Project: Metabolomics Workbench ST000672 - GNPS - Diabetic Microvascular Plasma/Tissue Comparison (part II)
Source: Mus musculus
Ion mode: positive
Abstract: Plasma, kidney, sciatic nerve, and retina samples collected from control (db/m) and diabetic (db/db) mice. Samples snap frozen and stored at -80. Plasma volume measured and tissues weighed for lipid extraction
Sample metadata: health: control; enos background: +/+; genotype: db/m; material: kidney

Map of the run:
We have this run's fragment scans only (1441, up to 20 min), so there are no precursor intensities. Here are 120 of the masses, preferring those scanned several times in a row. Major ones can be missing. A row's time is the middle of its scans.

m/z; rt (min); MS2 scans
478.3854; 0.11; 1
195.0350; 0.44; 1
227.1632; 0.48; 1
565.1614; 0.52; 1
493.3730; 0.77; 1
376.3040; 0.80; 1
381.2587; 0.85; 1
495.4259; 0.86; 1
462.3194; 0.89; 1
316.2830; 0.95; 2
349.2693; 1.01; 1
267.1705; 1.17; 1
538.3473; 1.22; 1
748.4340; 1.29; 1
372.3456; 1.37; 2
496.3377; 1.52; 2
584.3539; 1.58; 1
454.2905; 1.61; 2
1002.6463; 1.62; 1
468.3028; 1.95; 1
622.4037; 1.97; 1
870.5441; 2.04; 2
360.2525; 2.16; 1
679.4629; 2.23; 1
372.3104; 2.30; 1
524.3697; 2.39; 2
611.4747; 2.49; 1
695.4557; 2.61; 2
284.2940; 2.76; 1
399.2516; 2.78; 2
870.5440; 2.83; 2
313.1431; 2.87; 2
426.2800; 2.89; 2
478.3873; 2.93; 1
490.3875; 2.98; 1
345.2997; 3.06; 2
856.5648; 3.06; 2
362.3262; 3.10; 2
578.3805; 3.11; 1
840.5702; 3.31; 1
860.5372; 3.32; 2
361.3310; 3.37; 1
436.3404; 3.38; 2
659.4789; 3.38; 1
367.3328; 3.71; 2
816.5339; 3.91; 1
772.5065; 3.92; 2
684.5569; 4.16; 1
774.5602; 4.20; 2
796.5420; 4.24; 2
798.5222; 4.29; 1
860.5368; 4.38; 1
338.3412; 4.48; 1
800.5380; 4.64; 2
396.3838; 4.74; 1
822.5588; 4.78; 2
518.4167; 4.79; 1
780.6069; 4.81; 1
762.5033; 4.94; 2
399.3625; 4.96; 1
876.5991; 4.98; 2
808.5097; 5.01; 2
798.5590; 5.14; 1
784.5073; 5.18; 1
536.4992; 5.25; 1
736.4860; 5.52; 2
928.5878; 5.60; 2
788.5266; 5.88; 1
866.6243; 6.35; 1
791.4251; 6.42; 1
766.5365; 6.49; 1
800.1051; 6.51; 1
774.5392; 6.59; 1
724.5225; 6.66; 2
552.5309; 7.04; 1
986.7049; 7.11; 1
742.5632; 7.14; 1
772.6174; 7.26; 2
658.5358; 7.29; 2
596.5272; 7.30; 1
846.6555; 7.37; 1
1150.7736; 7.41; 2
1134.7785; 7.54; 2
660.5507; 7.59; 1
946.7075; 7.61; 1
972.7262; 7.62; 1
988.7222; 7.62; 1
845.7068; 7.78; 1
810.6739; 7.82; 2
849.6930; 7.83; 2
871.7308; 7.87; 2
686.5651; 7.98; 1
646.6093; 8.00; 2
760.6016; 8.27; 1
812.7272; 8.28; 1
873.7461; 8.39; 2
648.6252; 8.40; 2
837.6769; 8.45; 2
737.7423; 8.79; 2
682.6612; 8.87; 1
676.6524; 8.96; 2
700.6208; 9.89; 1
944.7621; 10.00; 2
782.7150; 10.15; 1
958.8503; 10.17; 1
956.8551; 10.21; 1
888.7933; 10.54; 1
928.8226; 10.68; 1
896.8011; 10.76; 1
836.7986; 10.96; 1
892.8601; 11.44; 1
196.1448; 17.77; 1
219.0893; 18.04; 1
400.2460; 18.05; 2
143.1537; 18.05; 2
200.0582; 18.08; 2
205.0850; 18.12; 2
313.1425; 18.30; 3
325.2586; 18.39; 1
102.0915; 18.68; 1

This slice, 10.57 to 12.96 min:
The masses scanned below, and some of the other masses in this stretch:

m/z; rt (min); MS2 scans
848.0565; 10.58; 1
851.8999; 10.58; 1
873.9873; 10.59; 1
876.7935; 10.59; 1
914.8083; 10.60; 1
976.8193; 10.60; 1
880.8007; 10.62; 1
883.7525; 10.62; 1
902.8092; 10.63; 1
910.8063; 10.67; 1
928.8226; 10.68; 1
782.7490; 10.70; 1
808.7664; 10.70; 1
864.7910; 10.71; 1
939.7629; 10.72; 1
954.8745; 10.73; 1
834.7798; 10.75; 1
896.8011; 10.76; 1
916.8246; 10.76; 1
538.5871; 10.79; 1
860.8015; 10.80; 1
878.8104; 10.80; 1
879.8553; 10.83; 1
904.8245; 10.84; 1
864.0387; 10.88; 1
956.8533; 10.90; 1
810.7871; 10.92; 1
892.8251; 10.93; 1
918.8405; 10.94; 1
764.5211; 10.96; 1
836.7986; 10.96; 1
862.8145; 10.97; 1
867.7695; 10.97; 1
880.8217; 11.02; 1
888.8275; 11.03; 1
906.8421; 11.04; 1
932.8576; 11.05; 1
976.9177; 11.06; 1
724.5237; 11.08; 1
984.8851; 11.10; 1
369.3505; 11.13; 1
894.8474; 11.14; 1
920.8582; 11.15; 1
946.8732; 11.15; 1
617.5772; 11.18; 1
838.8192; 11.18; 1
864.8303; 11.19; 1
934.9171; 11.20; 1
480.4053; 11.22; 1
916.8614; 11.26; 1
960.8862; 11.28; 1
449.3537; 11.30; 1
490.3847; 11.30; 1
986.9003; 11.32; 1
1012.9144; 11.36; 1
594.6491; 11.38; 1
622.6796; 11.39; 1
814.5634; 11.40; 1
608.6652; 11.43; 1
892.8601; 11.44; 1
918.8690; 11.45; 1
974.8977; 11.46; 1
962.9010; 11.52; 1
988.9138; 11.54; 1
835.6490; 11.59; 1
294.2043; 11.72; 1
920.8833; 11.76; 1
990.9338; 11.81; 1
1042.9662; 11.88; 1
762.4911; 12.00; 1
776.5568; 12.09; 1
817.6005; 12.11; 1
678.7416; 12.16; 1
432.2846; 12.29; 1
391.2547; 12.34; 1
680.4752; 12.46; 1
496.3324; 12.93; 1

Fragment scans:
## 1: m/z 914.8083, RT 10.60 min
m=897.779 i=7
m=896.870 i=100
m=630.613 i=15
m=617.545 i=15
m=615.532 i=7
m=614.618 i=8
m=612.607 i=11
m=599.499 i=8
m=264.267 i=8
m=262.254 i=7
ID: Ion formula C58H108NO6+; adduct and structure open.

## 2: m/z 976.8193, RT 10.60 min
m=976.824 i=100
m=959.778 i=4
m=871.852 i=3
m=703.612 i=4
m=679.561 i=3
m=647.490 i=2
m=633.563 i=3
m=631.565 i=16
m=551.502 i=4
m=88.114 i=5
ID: Tentative composition C63H110NO6+.
Fragment ions:
976.824: precursor
679.561: C45H75O4+
633.563: C44H73O2+
631.565: C41H75O4+
551.502: C35H67O4+

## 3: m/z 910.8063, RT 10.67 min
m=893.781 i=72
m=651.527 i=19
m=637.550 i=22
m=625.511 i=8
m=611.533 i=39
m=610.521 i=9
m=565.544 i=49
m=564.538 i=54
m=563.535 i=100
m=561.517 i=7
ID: Tentative composition C59H106NO5+. What was isolated is the M+2 isotope of that ion.

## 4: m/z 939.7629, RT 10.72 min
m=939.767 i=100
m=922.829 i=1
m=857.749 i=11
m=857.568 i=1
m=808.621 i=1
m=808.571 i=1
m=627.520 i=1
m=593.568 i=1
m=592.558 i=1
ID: Tentative composition C61H104NaO5+.
Fragment ions:
939.767: precursor
593.568: C42H73O+

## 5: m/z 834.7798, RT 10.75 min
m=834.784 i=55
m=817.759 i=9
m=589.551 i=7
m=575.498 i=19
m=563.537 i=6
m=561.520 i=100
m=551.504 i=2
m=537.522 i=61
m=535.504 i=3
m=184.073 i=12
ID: Ion C53H104NO5+, likely [M+NH4]+ of C53H100O5; structure open. This scan alone may not settle the call.
Fragment ions:
834.784: precursor
817.759: C53H101O5+ (NH3 lost)
589.551: C39H73O3+
563.537: C37H71O3+
561.520: C37H69O3+
537.522: C35H69O3+

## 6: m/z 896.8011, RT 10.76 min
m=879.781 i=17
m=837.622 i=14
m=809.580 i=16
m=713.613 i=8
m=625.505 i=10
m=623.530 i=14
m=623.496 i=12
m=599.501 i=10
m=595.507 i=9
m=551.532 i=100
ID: Tentative composition C58H106NO5+.

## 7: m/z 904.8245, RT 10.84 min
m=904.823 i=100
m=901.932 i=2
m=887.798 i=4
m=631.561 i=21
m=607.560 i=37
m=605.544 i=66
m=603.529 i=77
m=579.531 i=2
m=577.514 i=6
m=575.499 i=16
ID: [M+NH4]+ of TG 54:2, C57H106O6 (rule-based lipid annotation).
Fragment ions:
904.823: precursor
887.798: C57H107O6+ (NH3 lost)
631.561: C41H75O4+
607.560: C39H75O4+
605.544: C39H73O4+
603.529: C39H71O4+
577.514: C37H69O4+
575.499: C37H67O4+

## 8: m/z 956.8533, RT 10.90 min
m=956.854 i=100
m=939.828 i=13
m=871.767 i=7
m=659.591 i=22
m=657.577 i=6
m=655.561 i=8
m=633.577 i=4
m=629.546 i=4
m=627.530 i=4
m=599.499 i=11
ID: [M+NH4]+ of TG 58:4, C61H110O6 (rule-based lipid annotation). Only the total of carbons and double bonds is known.
Fragment ions:
956.854: precursor
939.828: C61H111O6+ (NH3 lost)
871.767: C56H103O6+ (C5H11N lost)
659.591: C43H79O4+
657.577: C43H77O4+
655.561: C43H75O4+
633.577: C41H77O4+
629.546: C41H73O4+
627.530: C41H71O4+
599.499: C39H67O4+

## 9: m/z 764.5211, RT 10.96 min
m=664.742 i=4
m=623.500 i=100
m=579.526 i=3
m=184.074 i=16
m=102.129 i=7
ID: Ion formula C43H75NO8P+; adduct and structure open.

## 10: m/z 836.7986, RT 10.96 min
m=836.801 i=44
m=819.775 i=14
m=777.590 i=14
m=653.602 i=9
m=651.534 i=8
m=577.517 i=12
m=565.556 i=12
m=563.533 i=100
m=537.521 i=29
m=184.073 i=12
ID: Tentative composition C53H106NO5+. Another ion of the same compound would help confirm this.

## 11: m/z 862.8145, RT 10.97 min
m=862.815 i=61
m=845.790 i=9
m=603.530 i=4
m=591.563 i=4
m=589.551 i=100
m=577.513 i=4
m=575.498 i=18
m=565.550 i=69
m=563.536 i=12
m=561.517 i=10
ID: Level 3: C55H104O5 | [M+NH4]+ | TG O-52:2 or isomer. Sum composition; the individual chains are not resolved.
Fragment ions:
862.815: precursor
589.551: C39H73O3+
577.513: C37H69O4+
563.536: C37H71O3+

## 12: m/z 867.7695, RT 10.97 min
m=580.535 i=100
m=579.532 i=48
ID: Elutes with scan 11, and the two masses fit one molecule, C55H104O5, as [M+NH4]+ there and [M+Na]+ here. That would make the ion C55H104NaO5+.

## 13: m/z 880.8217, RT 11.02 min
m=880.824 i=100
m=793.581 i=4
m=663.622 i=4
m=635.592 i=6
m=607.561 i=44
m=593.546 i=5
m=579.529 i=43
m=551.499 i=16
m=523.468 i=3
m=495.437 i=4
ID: Lipid: TG 52:0 (C55H106O6, [M+NH4]+). Sum composition; the individual chains are not resolved.
Fragment ions:
880.824: precursor
663.622: C43H83O4+
635.592: C41H79O4+
607.561: C39H75O4+
593.546: C38H73O4+
579.529: C37H71O4+
551.499: C35H67O4+
523.468: C33H63O4+
495.437: C31H59O4+

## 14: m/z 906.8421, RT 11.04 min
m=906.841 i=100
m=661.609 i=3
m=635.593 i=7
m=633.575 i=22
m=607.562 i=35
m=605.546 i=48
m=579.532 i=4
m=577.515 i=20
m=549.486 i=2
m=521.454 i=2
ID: Level 3: TG 54:1 | C57H108O6 | [M+NH4]+. Sum composition; the individual chains are not resolved.
Fragment ions:
906.841: precursor
661.609: C43H81O4+
635.593: C41H79O4+
633.575: C41H77O4+
607.562: C39H75O4+
605.546: C39H73O4+
579.532: C37H71O4+
577.515: C37H69O4+
549.486: C35H65O4+

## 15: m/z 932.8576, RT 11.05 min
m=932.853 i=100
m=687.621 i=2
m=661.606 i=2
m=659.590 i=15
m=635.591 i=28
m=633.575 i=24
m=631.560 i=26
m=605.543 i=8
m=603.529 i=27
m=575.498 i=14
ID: Level 3: TG 56:2 | C59H110O6 | [M+NH4]+.
Fragment ions:
932.853: precursor
687.621: C45H83O4+
661.606: C43H81O4+
659.590: C43H79O4+
635.591: C41H79O4+
633.575: C41H77O4+
631.560: C41H75O4+
603.529: C39H71O4+
575.498: C37H67O4+

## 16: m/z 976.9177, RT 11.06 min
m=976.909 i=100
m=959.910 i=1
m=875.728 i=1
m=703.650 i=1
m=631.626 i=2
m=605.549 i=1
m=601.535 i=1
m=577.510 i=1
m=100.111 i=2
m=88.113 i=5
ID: By mass alone: 100.111 C6H14N+, 88.113 C5H14N+.

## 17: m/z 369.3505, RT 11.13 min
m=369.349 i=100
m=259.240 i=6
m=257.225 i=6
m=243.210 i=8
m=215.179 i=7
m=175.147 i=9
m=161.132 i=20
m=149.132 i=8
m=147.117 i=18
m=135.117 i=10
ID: Ion formula C27H45+; adduct and structure open.
Fragment ions:
369.349: precursor
259.240: C19H31+ (C8H14 lost)
257.225: C19H29+ (C8H16 lost)
243.210: C18H27+ (C9H18 lost)
215.179: C16H23+ (C11H22 lost)
175.147: C13H19+ (C14H26 lost)
161.132: C12H17+
149.132: C11H17+
147.117: C11H15+
135.117: C10H15+

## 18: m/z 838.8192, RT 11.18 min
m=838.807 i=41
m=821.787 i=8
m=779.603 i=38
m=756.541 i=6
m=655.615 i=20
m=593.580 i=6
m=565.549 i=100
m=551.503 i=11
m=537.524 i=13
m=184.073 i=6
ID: Ion formula C53H108NO5+; adduct and structure open.

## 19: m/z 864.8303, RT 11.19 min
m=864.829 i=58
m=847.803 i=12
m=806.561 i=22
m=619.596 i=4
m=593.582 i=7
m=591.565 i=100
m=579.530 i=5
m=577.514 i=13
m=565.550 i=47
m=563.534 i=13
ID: Tentative composition C55H110NO5+.
Fragment ions:
864.829: precursor
847.803: C55H107O5+ (NH3 lost)
593.582: C39H77O3+
591.565: C39H75O3+
579.530: C37H71O4+
565.550: C37H73O3+
563.534: C37H71O3+

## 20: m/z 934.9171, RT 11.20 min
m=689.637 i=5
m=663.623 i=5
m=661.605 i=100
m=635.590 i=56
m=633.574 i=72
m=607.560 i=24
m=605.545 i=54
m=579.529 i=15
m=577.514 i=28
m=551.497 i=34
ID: Tentative composition C60H120NO5+.

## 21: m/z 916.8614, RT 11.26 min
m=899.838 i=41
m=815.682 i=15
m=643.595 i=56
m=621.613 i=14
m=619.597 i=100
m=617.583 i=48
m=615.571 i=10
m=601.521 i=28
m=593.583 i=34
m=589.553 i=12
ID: Tentative composition C59H114NO5+.
Fragment ions:
899.838: C59H111O5+ (NH3 lost)
621.613: C41H81O3+
619.597: C41H79O3+
617.583: C41H77O3+
615.571: C41H75O3+
593.583: C39H77O3+
589.553: C39H73O3+

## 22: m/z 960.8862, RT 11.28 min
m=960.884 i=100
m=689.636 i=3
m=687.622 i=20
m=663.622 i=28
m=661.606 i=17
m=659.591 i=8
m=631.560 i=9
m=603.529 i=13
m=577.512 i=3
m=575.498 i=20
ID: triacylglycerol; TG 58:2; C61H114O6; [M+NH4]+. Only the total of carbons and double bonds is known.
Fragment ions:
960.884: precursor
687.622: C45H83O4+
663.622: C43H83O4+
661.606: C43H81O4+
659.591: C43H79O4+
631.560: C41H75O4+
603.529: C39H71O4+
575.498: C37H67O4+

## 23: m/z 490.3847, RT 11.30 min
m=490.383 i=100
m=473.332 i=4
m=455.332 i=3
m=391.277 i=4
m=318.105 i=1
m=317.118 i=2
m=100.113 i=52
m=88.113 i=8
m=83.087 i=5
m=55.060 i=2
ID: By mass alone: 100.113 C6H14N+, 88.113 C5H14N+. Formula candidates: C30H52NO4+, score 0.44.

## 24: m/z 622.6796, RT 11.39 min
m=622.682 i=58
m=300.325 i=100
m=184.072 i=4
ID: Formula candidates: C42H88NO+, score 0.50.

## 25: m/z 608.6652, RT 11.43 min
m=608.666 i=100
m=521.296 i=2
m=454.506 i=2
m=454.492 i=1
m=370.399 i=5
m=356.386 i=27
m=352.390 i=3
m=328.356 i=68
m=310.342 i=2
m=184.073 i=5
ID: Formula candidates: C41H86NO+, score 0.60. Assuming C41H86NO+: assigned ions: 356.386 C23H50NO+, 352.390 C24H50N+, 328.356 C21H46NO+.

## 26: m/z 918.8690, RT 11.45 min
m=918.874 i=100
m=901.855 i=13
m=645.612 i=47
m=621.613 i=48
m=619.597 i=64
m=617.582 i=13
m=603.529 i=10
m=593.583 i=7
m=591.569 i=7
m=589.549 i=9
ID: Tentative composition C59H116NO5+.
Fragment ions:
918.874: precursor
901.855: C59H113O5+ (NH3 lost)
645.612: C43H81O3+
621.613: C41H81O3+
619.597: C41H79O3+
617.582: C41H77O3+
593.583: C39H77O3+
591.569: C39H75O3+
589.549: C39H73O3+

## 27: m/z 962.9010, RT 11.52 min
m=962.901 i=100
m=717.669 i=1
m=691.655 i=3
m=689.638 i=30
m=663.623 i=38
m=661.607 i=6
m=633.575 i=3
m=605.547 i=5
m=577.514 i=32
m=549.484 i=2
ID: [M+NH4]+ of TG 58:1, C61H116O6 (rule-based lipid annotation). Only the total of carbons and double bonds is known.
Fragment ions:
962.901: precursor
691.655: C45H87O4+
689.638: C45H85O4+
663.623: C43H83O4+
661.607: C43H81O4+
633.575: C41H77O4+
605.547: C39H73O4+
577.514: C37H69O4+
549.484: C35H65O4+

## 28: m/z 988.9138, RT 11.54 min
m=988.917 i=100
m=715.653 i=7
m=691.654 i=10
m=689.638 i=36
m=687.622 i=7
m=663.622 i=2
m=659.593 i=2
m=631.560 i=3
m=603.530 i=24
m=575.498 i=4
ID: [M+NH4]+ of TG 60:2, C63H118O6 (rule-based lipid annotation). Sum composition; the individual chains are not resolved.
Fragment ions:
988.917: precursor
715.653: C47H87O4+
691.654: C45H87O4+
689.638: C45H85O4+
687.622: C45H83O4+
663.622: C43H83O4+
659.593: C43H79O4+
631.560: C41H75O4+
603.530: C39H71O4+
575.498: C37H67O4+

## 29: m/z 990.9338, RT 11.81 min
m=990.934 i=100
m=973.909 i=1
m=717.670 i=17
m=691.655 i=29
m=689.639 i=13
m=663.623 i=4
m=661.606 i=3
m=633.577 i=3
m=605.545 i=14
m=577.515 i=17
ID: triacylglycerol; TG 60:1; C63H120O6; [M+NH4]+. Sum composition; the individual chains are not resolved.
Fragment ions:
990.934: precursor
717.670: C47H89O4+
691.655: C45H87O4+
689.639: C45H85O4+
663.623: C43H83O4+
661.606: C43H81O4+
633.577: C41H77O4+
605.545: C39H73O4+
577.515: C37H69O4+

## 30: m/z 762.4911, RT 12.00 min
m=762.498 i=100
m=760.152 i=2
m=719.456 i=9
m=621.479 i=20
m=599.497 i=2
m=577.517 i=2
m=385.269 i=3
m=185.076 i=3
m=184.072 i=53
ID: Tentative composition C41H74NNaO8P+. Class: Glycerophospholipids.
Fragment ions:
762.498: precursor
719.456: C39H69NaO8P+ (C2H5N lost)

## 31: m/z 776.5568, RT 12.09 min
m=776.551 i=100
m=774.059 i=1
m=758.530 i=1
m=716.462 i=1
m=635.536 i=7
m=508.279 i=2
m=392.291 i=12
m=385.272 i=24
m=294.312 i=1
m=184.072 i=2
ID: Ion formula C45H79NO7P+; adduct and structure open.
Fragment ions:
776.551: precursor
508.279: C27H43NO6P+

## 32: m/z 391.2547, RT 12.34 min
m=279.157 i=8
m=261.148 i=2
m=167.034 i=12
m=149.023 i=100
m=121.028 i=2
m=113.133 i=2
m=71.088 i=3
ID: Formula candidates: C22H35N2O4+, score 0.23.

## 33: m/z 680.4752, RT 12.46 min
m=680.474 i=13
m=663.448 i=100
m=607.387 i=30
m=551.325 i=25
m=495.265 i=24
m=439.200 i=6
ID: [M+NH4]+ of C42H63O4P; probably Tris(2,4-di-tert-butylphenyl)phosphate, CC(C)(C)c1ccc(OP(=O)(Oc2ccc(C(C)(C)C)cc2C(C)(C)C)Oc2ccc(C(C)(C)C)cc2C(C)(C)C)c(C(C)(C)C)c1 or a near isomer.
Candidates for C42H63O4P [M+NH4]+, with the chance of each:
Tris(2,4-di-tert-butylphenyl)phosphate, CC(C)(C)c1ccc(OP(=O)(Oc2ccc(C(C)(C)C)cc2C(C)(C)C)Oc2ccc(C(C)(C)C)cc2C(C)(C)C)c(C(C)(C)C)c1 0.36
tris(3,5-ditert-butylphenyl) phosphate, CC(C)(C)c1cc(OP(=O)(Oc2cc(C(C)(C)C)cc(C(C)(C)C)c2)Oc2cc(C(C)(C)C)cc(C(C)(C)C)c2)cc(C(C)(C)C)c1 0.04
other 0.60
Fragment ions:
680.474: precursor
663.448: C42H64O4P+ (NH3 lost)
607.387: C38H56O4P+ (C4H11N lost)
551.325: C34H48O4P+ (C8H19N lost)
495.265: C30H40O4P+ (C12H27N lost)
439.200: C26H32O4P+

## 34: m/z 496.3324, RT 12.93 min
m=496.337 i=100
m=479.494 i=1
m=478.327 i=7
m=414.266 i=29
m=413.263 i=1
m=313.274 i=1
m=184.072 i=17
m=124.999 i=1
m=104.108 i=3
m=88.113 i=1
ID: Ion formula C24H51NO7P+; adduct and structure open.

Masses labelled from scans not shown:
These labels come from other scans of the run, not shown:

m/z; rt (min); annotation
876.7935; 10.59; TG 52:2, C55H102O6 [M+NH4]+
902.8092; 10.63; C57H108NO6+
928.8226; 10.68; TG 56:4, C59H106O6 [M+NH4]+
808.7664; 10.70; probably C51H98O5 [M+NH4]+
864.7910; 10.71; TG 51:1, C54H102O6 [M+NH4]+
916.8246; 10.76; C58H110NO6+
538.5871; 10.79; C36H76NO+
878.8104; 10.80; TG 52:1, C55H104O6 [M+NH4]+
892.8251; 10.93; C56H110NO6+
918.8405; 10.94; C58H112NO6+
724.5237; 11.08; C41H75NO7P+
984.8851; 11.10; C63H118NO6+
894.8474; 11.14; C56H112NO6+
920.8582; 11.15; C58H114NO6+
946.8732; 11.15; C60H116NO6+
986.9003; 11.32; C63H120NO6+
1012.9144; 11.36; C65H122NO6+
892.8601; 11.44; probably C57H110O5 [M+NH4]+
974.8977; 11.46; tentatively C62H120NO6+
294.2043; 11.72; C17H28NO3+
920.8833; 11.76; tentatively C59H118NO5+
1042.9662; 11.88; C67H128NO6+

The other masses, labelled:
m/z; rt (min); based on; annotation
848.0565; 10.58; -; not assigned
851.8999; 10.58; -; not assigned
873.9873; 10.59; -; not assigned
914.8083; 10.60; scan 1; probably C58H108NO6+
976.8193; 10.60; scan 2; tentatively C63H110NO6+
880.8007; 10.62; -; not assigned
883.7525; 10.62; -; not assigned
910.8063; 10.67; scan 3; perhaps an isotope peak of C59H106NO5+
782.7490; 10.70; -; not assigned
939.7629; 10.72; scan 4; tentatively C61H104NaO5+
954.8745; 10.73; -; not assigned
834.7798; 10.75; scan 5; probably C53H100O5 [M+NH4]+
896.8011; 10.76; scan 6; tentatively C58H106NO5+
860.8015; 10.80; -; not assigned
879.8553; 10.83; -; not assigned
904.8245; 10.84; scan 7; TG 54:2, C57H106O6 [M+NH4]+
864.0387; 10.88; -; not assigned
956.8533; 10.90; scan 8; TG 58:4, C61H110O6 [M+NH4]+
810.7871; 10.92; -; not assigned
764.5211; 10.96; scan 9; probably C43H75NO8P+
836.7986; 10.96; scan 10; tentatively C53H106NO5+
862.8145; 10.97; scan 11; tentatively TG O-52:2 or an isomer, C55H104O5 [M+NH4]+
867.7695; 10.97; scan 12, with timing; probably [M+Na]+ of the molecule that gives 862.8145 (tentatively TG O-52:2 or an isomer)
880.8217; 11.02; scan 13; TG 52:0, C55H106O6 [M+NH4]+
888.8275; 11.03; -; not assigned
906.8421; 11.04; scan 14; TG 54:1, C57H108O6 [M+NH4]+
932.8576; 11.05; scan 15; TG 56:2, C59H110O6 [M+NH4]+
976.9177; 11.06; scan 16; not assigned
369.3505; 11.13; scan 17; C27H45+
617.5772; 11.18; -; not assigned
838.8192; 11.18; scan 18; probably C53H108NO5+
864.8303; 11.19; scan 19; tentatively C55H110NO5+
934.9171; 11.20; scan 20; tentatively C60H120NO5+
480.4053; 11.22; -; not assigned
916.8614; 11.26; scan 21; tentatively C59H114NO5+
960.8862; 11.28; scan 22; TG 58:2, C61H114O6 [M+NH4]+
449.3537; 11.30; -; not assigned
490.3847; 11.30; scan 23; not assigned
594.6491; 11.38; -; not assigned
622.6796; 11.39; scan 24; not assigned
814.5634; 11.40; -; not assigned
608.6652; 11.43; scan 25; not assigned
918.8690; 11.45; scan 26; tentatively C59H116NO5+
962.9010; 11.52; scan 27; TG 58:1, C61H116O6 [M+NH4]+
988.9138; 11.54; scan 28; TG 60:2, C63H118O6 [M+NH4]+
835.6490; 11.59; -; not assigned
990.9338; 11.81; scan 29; TG 60:1, C63H120O6 [M+NH4]+
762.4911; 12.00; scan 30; tentatively C41H74NNaO8P+
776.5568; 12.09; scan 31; C45H79NO7P+
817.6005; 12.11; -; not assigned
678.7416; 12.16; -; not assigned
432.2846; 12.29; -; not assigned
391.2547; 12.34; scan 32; not assigned
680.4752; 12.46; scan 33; likely Tris(2,4-di-tert-butylphenyl)phosphate or an isomer, C42H63O4P [M+NH4]+, usually a lab contaminant
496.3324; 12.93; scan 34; probably C24H51NO7P+

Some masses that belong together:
- At 10.97 min, 2 masses probably come from one molecule, tentatively TG O-52:2 or an isomer (C55H104O5): 862.8145 [M+NH4]+ and 867.7695 [M+Na]+.